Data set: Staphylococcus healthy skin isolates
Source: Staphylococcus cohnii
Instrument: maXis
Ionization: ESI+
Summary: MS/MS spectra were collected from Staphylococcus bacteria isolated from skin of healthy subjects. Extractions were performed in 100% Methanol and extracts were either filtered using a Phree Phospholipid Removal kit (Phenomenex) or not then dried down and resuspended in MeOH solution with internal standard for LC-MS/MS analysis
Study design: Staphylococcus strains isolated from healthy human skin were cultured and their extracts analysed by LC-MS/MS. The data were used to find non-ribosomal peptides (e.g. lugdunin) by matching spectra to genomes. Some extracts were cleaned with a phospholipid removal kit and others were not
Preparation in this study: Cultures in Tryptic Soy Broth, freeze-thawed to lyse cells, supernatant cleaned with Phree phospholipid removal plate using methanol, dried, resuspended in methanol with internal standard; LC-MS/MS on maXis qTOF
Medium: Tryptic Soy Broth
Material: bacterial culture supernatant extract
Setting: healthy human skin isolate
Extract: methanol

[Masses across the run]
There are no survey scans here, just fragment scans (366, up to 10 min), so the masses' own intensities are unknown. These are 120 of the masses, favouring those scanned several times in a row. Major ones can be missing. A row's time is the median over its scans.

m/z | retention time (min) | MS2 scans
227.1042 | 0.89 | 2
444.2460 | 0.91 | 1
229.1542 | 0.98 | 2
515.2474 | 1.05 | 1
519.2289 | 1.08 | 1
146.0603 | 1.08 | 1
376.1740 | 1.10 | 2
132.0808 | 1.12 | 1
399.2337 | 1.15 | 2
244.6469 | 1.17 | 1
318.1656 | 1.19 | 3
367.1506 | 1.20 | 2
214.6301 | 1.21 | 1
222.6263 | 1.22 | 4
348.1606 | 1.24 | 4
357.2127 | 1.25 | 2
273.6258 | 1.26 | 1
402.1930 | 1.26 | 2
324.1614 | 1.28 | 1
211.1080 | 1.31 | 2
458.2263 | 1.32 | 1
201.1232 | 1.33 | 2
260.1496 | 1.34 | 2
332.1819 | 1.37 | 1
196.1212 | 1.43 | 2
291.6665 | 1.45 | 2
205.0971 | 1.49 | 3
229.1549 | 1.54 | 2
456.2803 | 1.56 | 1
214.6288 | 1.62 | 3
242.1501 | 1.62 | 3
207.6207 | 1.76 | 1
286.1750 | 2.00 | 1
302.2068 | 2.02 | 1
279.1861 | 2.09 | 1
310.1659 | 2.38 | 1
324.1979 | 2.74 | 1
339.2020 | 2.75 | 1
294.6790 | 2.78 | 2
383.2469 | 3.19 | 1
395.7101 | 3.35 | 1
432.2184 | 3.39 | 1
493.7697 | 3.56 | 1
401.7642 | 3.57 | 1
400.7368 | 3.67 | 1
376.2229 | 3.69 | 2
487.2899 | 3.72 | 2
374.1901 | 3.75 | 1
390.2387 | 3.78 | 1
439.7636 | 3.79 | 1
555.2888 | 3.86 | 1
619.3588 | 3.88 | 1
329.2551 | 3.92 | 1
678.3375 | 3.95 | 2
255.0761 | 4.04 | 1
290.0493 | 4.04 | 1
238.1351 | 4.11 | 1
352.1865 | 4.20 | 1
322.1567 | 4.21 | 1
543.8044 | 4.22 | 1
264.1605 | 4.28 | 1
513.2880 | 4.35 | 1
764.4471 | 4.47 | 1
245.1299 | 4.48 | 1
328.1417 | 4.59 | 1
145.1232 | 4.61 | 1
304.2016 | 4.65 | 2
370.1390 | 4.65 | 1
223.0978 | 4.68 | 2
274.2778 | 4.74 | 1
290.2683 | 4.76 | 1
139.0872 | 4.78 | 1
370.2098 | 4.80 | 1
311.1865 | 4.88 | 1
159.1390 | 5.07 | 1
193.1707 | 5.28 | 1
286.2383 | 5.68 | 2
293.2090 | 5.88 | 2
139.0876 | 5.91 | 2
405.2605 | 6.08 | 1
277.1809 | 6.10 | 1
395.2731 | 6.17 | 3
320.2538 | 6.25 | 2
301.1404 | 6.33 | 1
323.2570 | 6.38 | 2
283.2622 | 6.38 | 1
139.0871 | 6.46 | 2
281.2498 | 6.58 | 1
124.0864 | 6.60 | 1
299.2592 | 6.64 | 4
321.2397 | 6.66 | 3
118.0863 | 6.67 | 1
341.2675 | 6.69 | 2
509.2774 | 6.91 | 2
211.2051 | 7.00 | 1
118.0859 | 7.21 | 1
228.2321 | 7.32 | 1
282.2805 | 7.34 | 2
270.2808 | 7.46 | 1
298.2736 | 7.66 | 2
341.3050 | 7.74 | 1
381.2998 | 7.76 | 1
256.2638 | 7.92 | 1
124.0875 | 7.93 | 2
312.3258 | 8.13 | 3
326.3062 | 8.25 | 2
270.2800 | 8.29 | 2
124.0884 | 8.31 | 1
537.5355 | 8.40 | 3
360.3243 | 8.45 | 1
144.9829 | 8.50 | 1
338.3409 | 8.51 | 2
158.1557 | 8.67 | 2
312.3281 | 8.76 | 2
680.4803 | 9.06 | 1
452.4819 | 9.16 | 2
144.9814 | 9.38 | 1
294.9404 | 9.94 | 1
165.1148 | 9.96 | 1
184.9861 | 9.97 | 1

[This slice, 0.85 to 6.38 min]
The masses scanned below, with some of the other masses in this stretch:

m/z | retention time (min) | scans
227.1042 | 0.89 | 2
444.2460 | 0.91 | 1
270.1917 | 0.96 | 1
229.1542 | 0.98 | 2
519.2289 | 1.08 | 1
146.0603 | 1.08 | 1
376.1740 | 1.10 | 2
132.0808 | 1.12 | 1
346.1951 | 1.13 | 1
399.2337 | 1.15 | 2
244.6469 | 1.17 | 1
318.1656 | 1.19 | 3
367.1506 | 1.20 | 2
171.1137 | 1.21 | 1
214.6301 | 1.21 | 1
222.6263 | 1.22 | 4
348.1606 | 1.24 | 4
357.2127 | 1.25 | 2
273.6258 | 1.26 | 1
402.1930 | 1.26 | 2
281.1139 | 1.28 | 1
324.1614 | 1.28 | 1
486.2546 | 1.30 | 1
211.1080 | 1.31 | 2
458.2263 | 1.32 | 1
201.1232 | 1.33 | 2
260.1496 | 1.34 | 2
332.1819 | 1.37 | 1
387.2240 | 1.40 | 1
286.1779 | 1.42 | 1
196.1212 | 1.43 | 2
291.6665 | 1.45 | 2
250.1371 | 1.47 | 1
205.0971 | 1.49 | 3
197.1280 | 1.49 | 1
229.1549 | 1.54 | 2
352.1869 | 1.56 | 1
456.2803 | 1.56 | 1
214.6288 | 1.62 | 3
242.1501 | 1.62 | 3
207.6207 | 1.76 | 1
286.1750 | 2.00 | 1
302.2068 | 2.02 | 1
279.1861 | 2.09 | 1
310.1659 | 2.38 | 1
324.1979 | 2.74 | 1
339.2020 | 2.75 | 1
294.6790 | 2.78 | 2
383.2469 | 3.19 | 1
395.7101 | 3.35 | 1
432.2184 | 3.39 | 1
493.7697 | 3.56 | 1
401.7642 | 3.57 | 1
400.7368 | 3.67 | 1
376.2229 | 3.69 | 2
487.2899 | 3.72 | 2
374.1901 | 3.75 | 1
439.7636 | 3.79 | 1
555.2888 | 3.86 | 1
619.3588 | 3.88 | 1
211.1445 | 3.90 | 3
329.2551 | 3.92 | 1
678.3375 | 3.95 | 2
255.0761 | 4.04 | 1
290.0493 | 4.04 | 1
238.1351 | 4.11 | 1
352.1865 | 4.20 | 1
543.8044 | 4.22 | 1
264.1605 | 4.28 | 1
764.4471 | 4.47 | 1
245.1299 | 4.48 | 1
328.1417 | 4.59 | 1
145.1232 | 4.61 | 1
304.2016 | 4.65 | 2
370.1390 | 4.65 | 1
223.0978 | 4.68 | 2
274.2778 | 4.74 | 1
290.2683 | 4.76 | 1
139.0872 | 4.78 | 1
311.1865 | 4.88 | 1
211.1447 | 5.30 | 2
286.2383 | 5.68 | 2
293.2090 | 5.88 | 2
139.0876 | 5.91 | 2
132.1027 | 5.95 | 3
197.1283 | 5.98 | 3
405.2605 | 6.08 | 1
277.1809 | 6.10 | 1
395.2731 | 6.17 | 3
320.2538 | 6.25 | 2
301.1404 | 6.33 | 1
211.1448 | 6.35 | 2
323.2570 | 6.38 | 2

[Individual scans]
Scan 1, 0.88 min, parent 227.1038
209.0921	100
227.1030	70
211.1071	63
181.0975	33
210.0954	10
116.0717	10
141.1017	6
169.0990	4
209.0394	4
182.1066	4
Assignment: Tentative composition C10H15N2O4+. (p = 0.66).
Structure candidates for C10H14N2O4 [M+H]+, most likely first: Cyclo(Pro-Glu), O=C(O)CCC1NC(=O)C2CCCN2C1=O: 0.35; not listed: 0.65
Assigned peaks: 227.1030: precursor; 209.0921: C10H13N2O3+ loss of H2O; 181.0975: C9H13N2O2+ loss of CH2O2; 141.1017: C7H13N2O+ loss of C3H2O3; 116.0717: C5H10NO2+ loss of C5H5NO2

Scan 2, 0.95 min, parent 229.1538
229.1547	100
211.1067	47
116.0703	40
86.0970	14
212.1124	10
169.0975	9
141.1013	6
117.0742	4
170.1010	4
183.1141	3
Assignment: Likely formula C11H20N2O3 ([M+H]+, ion C11H21N2O3+). (p = 0.92).
Assigned peaks: 229.1547: precursor; 183.1141: C9H15N2O2+ loss of C2H6O; 169.0975: C8H13N2O2+ loss of C3H8O; 141.1013: C7H13N2O+ loss of C4H8O2; 116.0703: C5H10NO2+ loss of C6H11NO; 86.0970: C5H12N+ loss of C6H9NO3

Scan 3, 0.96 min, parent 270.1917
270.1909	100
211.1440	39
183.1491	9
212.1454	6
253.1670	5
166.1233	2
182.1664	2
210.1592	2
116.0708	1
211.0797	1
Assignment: Tentatively cyclo(L-Leu-Arg), CC(C)CC1NC(=O)C(CCCNC(=N)N)NC1=O or a related isomer (C12H23N5O2, [M+H]+). (p = 0.50). Likely class: Carboxylic acids and derivatives.
Structure candidates for C12H23N5O2 [M+H]+, most likely first: cyclo(L-Leu-Arg), CC(C)CC1NC(=O)C(CCCNC(=N)N)NC1=O: 0.36; CCC(C)C1NC(=O)C(CCCNC(=N)N)NC1=O (in silico): 0.08; not listed: 0.56
Assigned peaks: 270.1909: precursor; 253.1670: C12H21N4O2+ loss of NH3; 211.1440: C11H19N2O2+ loss of CH5N3; 183.1491: C10H19N2O+ loss of C2H5N3O; 182.1664: C10H20N3+ loss of C2H4N2O2; 166.1233: C10H16NO+ loss of C2H8N4O

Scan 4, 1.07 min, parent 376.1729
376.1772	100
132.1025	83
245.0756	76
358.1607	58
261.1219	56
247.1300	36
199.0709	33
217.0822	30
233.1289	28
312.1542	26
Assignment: Precursor loses H2O to 358.1607, C5H7NO3 to 247.1300. Formula: undetermined. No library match.

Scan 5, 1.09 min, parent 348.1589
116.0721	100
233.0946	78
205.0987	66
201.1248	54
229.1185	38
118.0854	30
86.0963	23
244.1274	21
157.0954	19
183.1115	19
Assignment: Tentative composition C14H26N3O5S+. (p = 0.59).
Structure candidates for C14H25N3O5S [M+H]+, most likely first: Thr-Met-Pro, CSCCC(NC(=O)C(N)C(C)O)C(=O)N1CCCC1C(=O)O: 0.14; not listed: 0.86
Assigned peaks: 244.1274: C10H18N3O4+ loss of C4H8OS; 233.0946: C9H17N2O3S+ loss of C5H9NO2; 229.1185: C10H17N2O4+ loss of C4H9NOS; 201.1248: C9H17N2O3+ loss of C5H9NO2S; 183.1115: C9H15N2O2+ loss of C5H11NO3S; 157.0954: C7H13N2O2+ loss of C7H13NO3S; 118.0854: C5H12NO2+; 116.0721: C5H10NO2+; 86.0963: C5H12N+

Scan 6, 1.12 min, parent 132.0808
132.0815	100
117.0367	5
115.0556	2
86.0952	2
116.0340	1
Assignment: Ion formula C9H10N+; adduct and structure open. This scan alone may not settle the call.

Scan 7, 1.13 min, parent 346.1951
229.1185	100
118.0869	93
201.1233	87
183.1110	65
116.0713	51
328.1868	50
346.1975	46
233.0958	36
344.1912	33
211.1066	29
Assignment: Tentatively Glu-Val-Val, CC(C)C(NC(=O)C(NC(=O)C(N)CCC(=O)O)C(C)C)C(=O)O or a related isomer (C15H27N3O6, [M+H]+). (p = 0.51).
Structure candidates for C15H27N3O6 [M+H]+, most likely first: Glu-Val-Val, CC(C)C(NC(=O)C(NC(=O)C(N)CCC(=O)O)C(C)C)C(=O)O: 0.36; not listed: 0.64
Assigned peaks: 346.1975: precursor; 328.1868: C15H26N3O5+ loss of H2O; 229.1185: C10H17N2O4+ loss of C5H11NO2; 211.1066: C10H15N2O3+ loss of C5H13NO3; 201.1233: C9H17N2O3+ loss of C6H11NO3; 183.1110: C9H15N2O2+ loss of C6H13NO4; 118.0869: C5H12NO2+; 116.0713: C5H10NO2+

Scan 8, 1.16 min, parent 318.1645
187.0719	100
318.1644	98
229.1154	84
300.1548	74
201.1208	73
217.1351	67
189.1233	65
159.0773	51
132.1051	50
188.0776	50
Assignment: Tentative composition C13H24N3O6+. This scan alone may not settle the call. (p = 0.65).
Structure candidates for C13H23N3O6 [M+H]+, most likely first: Glu-Gly-Ile, CCC(C)C(NC(=O)CNC(=O)C(N)CCC(=O)O)C(=O)O: 0.09; Glu-Gly-Leu, CC(C)CC(NC(=O)CNC(=O)C(N)CCC(=O)O)C(=O)O: 0.03; not listed: 0.88
Assigned peaks: 318.1644: precursor; 300.1548: C13H22N3O5+ loss of H2O; 229.1154: C10H17N2O4+ loss of C3H7NO2; 201.1208: C9H17N2O3+ loss of C4H7NO3; 189.1233: C8H17N2O3+ loss of C5H7NO3; 187.0719: C7H11N2O4+ loss of C6H13NO2; 159.0773: C6H11N2O3+ loss of C7H13NO3

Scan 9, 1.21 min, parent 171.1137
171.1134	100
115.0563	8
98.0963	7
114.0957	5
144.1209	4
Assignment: Ion formula C8H15N2O2+; adduct and structure open. This scan alone may not settle the call.

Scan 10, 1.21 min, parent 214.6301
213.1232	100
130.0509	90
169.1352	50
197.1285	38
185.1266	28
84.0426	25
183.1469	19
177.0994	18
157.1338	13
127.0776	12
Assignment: Formula: undetermined. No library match.

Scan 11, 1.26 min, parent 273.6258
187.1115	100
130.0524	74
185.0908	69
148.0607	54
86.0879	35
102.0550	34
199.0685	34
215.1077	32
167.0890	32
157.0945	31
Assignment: Formula: undetermined. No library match.

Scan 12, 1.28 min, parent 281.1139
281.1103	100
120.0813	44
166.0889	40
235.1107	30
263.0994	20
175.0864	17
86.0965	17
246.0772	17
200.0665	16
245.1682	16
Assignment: Tentatively Asp-Phe, NC(CC(=O)O)C(=O)NC(Cc1ccccc1)C(=O)O or a related isomer (C13H16N2O5, [M+H]+).

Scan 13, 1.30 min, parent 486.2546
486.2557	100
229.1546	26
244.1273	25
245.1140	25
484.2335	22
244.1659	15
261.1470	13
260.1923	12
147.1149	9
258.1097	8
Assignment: Formula: undetermined. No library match.

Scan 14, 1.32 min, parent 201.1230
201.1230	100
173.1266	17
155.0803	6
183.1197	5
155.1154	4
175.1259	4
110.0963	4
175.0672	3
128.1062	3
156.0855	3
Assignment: Tentative composition C9H17N2O3+. (p = 0.54).
Assigned peaks: 201.1230: precursor; 173.1266: C8H17N2O2+ loss of CO; 155.0803: C7H11N2O2+ loss of C2H6O; 128.1062: C7H14NO+ loss of C2H3NO2; 110.0963: C7H12N+ loss of C2H5NO3

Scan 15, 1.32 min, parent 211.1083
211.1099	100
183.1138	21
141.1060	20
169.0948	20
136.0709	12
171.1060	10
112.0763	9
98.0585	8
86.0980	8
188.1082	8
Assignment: Tentative composition C10H15N2O3+. This scan alone may not settle the call.

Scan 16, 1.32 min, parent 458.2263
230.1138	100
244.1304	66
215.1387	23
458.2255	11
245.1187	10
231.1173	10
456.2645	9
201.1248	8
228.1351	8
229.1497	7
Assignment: Likely formula C19H31N5O8 ([M+H]+, ion C19H32N5O8+). (p = 0.76).
Structure candidates for C19H31N5O8 [M+H]+, most likely first: CC(C)C(NC(=O)C(N)CCC(=O)O)C(=O)N1CCCC1C(=O)NC(CC(N)=O)C(=O)O (in silico): 0.16; not listed: 0.84
Assigned peaks: 458.2255: precursor; 245.1187: C15H17O3+; 230.1138: C9H16N3O4+; 228.1351: C10H18N3O3+; 215.1387: C10H19N2O3+

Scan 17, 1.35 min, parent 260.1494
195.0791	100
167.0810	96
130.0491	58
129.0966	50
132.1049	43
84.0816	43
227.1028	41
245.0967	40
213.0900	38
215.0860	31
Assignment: Tentative composition C12H22NO5+. This scan alone may not settle the call. Some main peaks are unassigned, so the spectrum may be mixed.

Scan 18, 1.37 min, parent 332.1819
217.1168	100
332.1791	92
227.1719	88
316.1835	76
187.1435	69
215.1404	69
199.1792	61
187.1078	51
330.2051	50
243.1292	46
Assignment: Tentative composition C14H26N3O6+. The call may need more than this one scan. (p = 0.55).
Assigned peaks: 332.1791: precursor; 217.1168: C9H17N2O4+ loss of C5H9NO2; 215.1404: C10H19N2O3+ loss of C4H7NO3; 199.1792: C11H23N2O+ loss of C3H3NO5; 187.1435: C9H19N2O2+ loss of C5H7NO4; 187.1078: C8H15N2O3+ loss of C6H11NO3

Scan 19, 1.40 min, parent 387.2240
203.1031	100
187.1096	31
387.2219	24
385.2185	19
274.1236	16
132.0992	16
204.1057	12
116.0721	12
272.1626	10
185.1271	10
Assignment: Likely formula C17H30N4O6 ([M+H]+, ion C17H31N4O6+). This scan alone may not settle the call. (p = 0.87).
Assigned peaks: 203.1031: C8H15N2O4+ loss of C9H16N2O2; 185.1271: C9H17N2O2+; 116.0721: C5H10NO2+

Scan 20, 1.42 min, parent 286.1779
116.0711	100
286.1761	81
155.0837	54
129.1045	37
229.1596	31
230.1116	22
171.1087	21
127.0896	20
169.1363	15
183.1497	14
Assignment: Likely formula C13H23N3O4 ([M+H]+, ion C13H24N3O4+). This scan alone may not settle the call. (p = 0.83).
Structure candidates for C13H23N3O4 [M+H]+, most likely first: Gly-Pro-Ile, CCC(C)C(NC(=O)C1CCCN1C(=O)CN)C(=O)O: 0.25; Gly-Pro-Leu, CC(C)CC(NC(=O)C1CCCN1C(=O)CN)C(=O)O: 0.16; not listed: 0.59
Assigned peaks: 286.1761: precursor; 230.1116: C9H16N3O4+ loss of C4H8; 183.1497: C10H19N2O+ loss of C3H5NO3; 155.0837: C12H11+; 116.0711: C5H10NO2+ loss of C8H14N2O2

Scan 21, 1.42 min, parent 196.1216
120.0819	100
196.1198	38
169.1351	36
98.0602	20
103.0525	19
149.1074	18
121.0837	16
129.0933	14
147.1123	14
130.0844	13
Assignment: Formula: undetermined. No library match.

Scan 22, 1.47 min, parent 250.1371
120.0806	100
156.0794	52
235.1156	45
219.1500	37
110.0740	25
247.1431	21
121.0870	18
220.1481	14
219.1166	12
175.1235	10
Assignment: Tentative formulas, best first: C13H20N3S+, score 0.13. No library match.

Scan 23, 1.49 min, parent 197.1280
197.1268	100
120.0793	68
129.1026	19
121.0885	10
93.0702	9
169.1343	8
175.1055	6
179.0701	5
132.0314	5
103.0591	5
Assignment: Tentative composition C10H17N2O2+. (p = 0.75).
Assigned peaks: 197.1268: precursor; 169.1343: C9H17N2O+ loss of CO; 129.1026: C6H13N2O+ loss of C4H4O; 120.0793: C8H10N+ loss of C2H7NO2; 93.0702: C7H9+ loss of C3H8N2O2

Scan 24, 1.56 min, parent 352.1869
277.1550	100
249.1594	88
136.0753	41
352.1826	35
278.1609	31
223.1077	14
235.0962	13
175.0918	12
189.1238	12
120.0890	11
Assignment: Likely formula C17H25N3O5 ([M+H]+, ion C17H26N3O5+). This scan alone may not settle the call. (p = 0.92).
Structure candidates for C17H25N3O5 [M+H]+, most likely first: Tyr-Leu-Gly, CC(C)CC(NC(=O)C(N)Cc1ccc(O)cc1)C(=O)NCC(=O)O: 0.13; Tyr-Ile-Gly, CCC(C)C(NC(=O)C(N)Cc1ccc(O)cc1)C(=O)NCC(=O)O: 0.05; not listed: 0.82
Assigned peaks: 352.1826: precursor; 277.1550: C15H21N2O3+ loss of C2H5NO2; 249.1594: C14H21N2O2+ loss of C3H5NO3; 235.0962: C13H15O4+ loss of C4H11N3O; 223.1077: C11H15N2O3+ loss of C6H11NO2; 189.1238: C8H17N2O3+ loss of C9H9NO2; 136.0753: C8H10NO+

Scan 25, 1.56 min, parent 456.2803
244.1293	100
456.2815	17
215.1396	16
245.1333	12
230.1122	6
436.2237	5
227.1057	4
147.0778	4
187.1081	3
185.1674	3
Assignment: Likely formula C21H37N5O6 ([M+H]+, ion C21H38N5O6+). (p = 0.72).
Structure candidates for C21H37N5O6 [M+H]+, most likely first: CCC(C)C(N)C(=O)NC(C(=O)N1CCCC1C(=O)NC(CCC(N)=O)C(=O)O)C(C)C (in silico): 0.06; CC(C)CC(N)C(=O)NC(C(=O)N1CCCC1C(=O)NC(CCC(N)=O)C(=O)O)C(C)C (in silico): 0.04; not listed: 0.90
Assigned peaks: 456.2815: precursor; 244.1293: C10H18N3O4+; 230.1122: C9H16N3O4+; 227.1057: C15H15O2+; 215.1396: C10H19N2O3+

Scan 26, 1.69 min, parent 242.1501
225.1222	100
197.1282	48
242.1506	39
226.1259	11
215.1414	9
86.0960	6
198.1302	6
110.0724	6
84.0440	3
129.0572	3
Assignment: Likely CC(C)CC1NC(=O)C(CCC(N)=O)NC1=O or a close isomer (C11H19N3O3, [M+H]+). (p = 0.70).
Assigned peaks: 242.1506: precursor; 225.1222: C11H17N2O3+ loss of NH3; 197.1282: C10H17N2O2+ loss of CH3NO; 86.0960: C5H12N+ loss of C6H8N2O3

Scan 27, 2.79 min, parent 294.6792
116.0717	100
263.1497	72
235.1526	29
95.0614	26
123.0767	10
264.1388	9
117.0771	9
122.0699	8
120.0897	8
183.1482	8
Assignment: Formula: undetermined. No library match.

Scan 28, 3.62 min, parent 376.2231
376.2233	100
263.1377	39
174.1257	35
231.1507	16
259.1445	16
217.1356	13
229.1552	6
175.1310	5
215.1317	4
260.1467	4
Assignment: Tentative composition C20H30N3O4+. This scan alone may not settle the call. (p = 0.86).
Assigned peaks: 376.2233: precursor; 263.1377: C14H19N2O3+ loss of C6H11NO; 259.1445: C15H19N2O2+ loss of C5H11NO2; 231.1507: C14H19N2O+ loss of C6H11NO3; 229.1552: C11H21N2O3+ loss of C9H9NO; 217.1356: C13H17N2O+ loss of C7H13NO3; 174.1257: C12H16N+

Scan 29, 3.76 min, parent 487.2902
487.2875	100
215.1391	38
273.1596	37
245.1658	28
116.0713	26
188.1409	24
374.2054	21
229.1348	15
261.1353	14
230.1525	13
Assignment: Likely formula C26H38N4O5 ([M+H]+, ion C26H39N4O5+). This scan alone may not settle the call. (p = 0.73).
Assigned peaks: 487.2875: precursor; 374.2054: C20H28N3O4+ loss of C6H11NO; 273.1596: C16H21N2O2+; 245.1658: C15H21N2O+; 230.1525: C15H20NO+; 229.1348: C14H17N2O+; 215.1391: C10H19N2O3+; 116.0713: C5H10NO2+

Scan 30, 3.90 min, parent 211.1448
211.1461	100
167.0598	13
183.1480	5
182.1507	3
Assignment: Tentative composition C11H19N2O2+. This scan alone may not settle the call.

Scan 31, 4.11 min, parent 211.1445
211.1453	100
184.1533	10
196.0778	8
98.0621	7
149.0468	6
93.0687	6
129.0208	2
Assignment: Tentative composition C11H19N2O2+. This scan alone may not settle the call.

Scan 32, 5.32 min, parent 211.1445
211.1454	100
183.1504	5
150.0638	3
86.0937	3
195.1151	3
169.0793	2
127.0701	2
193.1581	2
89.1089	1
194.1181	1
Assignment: Tentative composition C11H19N2O2+.

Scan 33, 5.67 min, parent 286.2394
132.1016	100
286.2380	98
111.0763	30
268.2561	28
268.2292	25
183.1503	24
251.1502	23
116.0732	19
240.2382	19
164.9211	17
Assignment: Ion formula C16H32NO3+; adduct and structure open. This scan alone may not settle the call.

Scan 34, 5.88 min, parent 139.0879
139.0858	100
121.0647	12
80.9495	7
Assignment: Tentative composition C7H11N2O+. This scan alone may not settle the call.

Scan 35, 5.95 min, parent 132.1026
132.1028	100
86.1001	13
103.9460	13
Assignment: Ion formula C6H14NO2+; adduct and structure open. This scan alone may not settle the call.

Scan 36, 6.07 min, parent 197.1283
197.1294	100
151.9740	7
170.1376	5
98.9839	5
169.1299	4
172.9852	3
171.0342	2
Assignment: Tentative composition C10H17N2O2+. This scan alone may not settle the call.

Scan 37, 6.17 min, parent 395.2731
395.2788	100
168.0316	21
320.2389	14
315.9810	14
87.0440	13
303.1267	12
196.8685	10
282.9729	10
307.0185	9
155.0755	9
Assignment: Tentative composition C21H40NaO5+. Another ion of the same compound would help confirm this.

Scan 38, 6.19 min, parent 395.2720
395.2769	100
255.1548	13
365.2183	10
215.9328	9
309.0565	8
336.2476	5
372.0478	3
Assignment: Tentative composition C21H40NaO5+. Another ion of the same compound would help confirm this.

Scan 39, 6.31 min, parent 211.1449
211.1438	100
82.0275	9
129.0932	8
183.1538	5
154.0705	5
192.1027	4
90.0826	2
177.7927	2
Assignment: Tentative composition C11H19N2O2+. This scan alone may not settle the call.

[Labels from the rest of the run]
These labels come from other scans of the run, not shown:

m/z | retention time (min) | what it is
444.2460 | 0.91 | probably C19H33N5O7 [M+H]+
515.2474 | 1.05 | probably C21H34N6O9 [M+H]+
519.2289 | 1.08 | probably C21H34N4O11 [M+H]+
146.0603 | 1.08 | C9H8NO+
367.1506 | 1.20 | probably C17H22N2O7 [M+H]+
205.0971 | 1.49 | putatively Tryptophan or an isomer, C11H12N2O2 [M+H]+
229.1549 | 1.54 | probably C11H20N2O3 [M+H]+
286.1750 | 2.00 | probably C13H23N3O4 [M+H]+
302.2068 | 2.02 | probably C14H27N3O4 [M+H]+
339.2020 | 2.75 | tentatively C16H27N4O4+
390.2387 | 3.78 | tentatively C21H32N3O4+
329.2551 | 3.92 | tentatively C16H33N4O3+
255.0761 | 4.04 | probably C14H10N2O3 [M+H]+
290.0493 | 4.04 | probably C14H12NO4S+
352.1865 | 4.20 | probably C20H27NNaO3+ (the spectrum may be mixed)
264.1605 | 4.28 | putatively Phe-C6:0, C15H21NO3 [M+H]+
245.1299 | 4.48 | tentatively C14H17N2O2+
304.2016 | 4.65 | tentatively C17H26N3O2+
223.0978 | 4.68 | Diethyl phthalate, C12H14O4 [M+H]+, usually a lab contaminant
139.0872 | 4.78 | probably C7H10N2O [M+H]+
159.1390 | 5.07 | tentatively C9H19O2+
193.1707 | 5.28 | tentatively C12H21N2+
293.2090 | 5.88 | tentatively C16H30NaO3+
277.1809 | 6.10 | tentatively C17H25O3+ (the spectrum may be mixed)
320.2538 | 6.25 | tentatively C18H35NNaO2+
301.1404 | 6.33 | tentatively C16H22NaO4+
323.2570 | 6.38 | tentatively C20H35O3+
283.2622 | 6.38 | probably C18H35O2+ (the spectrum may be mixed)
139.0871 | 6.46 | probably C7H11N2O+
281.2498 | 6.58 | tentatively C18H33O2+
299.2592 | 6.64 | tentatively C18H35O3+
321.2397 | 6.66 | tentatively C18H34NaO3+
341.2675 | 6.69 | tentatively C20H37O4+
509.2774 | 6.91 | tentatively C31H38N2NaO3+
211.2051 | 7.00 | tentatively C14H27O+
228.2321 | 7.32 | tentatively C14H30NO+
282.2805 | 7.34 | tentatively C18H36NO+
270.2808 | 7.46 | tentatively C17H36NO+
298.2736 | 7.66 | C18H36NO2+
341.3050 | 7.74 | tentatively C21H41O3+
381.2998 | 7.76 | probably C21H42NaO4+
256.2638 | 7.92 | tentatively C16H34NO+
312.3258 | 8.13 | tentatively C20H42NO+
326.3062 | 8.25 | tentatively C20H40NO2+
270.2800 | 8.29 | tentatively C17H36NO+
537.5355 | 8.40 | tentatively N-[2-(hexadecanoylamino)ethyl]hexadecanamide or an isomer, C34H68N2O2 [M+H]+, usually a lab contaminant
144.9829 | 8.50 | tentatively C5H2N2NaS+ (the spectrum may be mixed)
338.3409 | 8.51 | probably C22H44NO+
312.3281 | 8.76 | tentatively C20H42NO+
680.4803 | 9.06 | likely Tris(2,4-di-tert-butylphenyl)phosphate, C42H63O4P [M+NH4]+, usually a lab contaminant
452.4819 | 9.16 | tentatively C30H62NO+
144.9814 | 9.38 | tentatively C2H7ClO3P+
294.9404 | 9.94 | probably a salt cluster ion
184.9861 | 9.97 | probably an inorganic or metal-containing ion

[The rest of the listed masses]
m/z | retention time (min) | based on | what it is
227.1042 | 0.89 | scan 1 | tentatively C10H15N2O4+
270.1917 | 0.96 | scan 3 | tentatively cyclo(L-Leu-Arg) or an isomer, C12H23N5O2 [M+H]+
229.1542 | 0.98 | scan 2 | probably C11H20N2O3 [M+H]+
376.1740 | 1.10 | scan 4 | no label
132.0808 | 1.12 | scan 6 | probably C9H10N+
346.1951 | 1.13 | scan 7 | tentatively Glu-Val-Val or an isomer, C15H27N3O6 [M+H]+
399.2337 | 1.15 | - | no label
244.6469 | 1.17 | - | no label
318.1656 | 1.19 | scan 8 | tentatively C13H24N3O6+
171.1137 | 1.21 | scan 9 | probably C8H15N2O2+
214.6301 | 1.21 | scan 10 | no label
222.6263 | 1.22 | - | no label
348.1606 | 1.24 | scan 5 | tentatively C14H26N3O5S+
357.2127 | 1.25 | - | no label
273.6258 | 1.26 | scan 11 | no label
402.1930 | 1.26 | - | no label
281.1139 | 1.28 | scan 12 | tentatively Asp-Phe or an isomer, C13H16N2O5 [M+H]+
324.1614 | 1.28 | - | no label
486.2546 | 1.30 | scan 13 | no label
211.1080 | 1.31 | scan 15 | tentatively C10H15N2O3+
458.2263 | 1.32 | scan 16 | probably C19H31N5O8 [M+H]+
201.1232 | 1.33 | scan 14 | tentatively C9H17N2O3+
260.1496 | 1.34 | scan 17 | tentatively C12H22NO5+ (the spectrum may be mixed)
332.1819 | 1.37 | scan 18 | tentatively C14H26N3O6+
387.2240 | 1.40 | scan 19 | probably C17H30N4O6 [M+H]+
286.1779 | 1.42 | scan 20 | probably C13H23N3O4 [M+H]+
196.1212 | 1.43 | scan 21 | no label
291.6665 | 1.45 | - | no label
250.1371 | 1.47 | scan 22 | no label
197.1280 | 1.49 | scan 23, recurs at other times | tentatively C10H17N2O2+ (perhaps background, or a peak's tail)
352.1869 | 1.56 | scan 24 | probably C17H25N3O5 [M+H]+
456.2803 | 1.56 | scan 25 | probably C21H37N5O6 [M+H]+
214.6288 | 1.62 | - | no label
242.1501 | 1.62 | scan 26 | likely CC(C)CC1NC(=O)C(CCC(N)=O)NC1=O or an isomer, C11H19N3O3 [M+H]+
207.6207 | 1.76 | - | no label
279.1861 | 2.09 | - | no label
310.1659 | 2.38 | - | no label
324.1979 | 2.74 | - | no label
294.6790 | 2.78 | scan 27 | no label
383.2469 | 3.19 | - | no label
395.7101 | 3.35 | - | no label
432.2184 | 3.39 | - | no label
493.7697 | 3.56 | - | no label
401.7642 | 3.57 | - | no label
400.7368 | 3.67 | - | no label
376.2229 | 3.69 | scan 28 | tentatively C20H30N3O4+
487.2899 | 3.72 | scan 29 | probably C26H38N4O5 [M+H]+
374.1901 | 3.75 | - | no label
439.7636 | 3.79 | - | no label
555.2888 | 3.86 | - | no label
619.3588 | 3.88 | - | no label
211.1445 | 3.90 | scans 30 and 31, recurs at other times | tentatively C11H19N2O2+ (perhaps background, or a peak's tail)
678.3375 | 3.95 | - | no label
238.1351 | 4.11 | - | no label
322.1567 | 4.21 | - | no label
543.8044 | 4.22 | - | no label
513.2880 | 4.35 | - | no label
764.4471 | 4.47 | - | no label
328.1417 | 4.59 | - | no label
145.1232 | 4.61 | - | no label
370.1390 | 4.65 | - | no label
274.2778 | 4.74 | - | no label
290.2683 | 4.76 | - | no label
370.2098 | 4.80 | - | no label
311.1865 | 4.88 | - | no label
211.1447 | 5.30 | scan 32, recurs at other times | tentatively C11H19N2O2+ (perhaps background, or a peak's tail)
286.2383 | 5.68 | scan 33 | probably C16H32NO3+
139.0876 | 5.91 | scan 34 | tentatively C7H11N2O+
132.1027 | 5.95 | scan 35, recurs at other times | probably C6H14NO2+ (perhaps background, or a peak's tail)
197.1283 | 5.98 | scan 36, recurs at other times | tentatively C10H17N2O2+ (perhaps background, or a peak's tail)
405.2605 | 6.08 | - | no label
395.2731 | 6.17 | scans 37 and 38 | tentatively C21H40NaO5+
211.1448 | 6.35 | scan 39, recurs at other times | tentatively C11H19N2O2+ (perhaps background, or a peak's tail)
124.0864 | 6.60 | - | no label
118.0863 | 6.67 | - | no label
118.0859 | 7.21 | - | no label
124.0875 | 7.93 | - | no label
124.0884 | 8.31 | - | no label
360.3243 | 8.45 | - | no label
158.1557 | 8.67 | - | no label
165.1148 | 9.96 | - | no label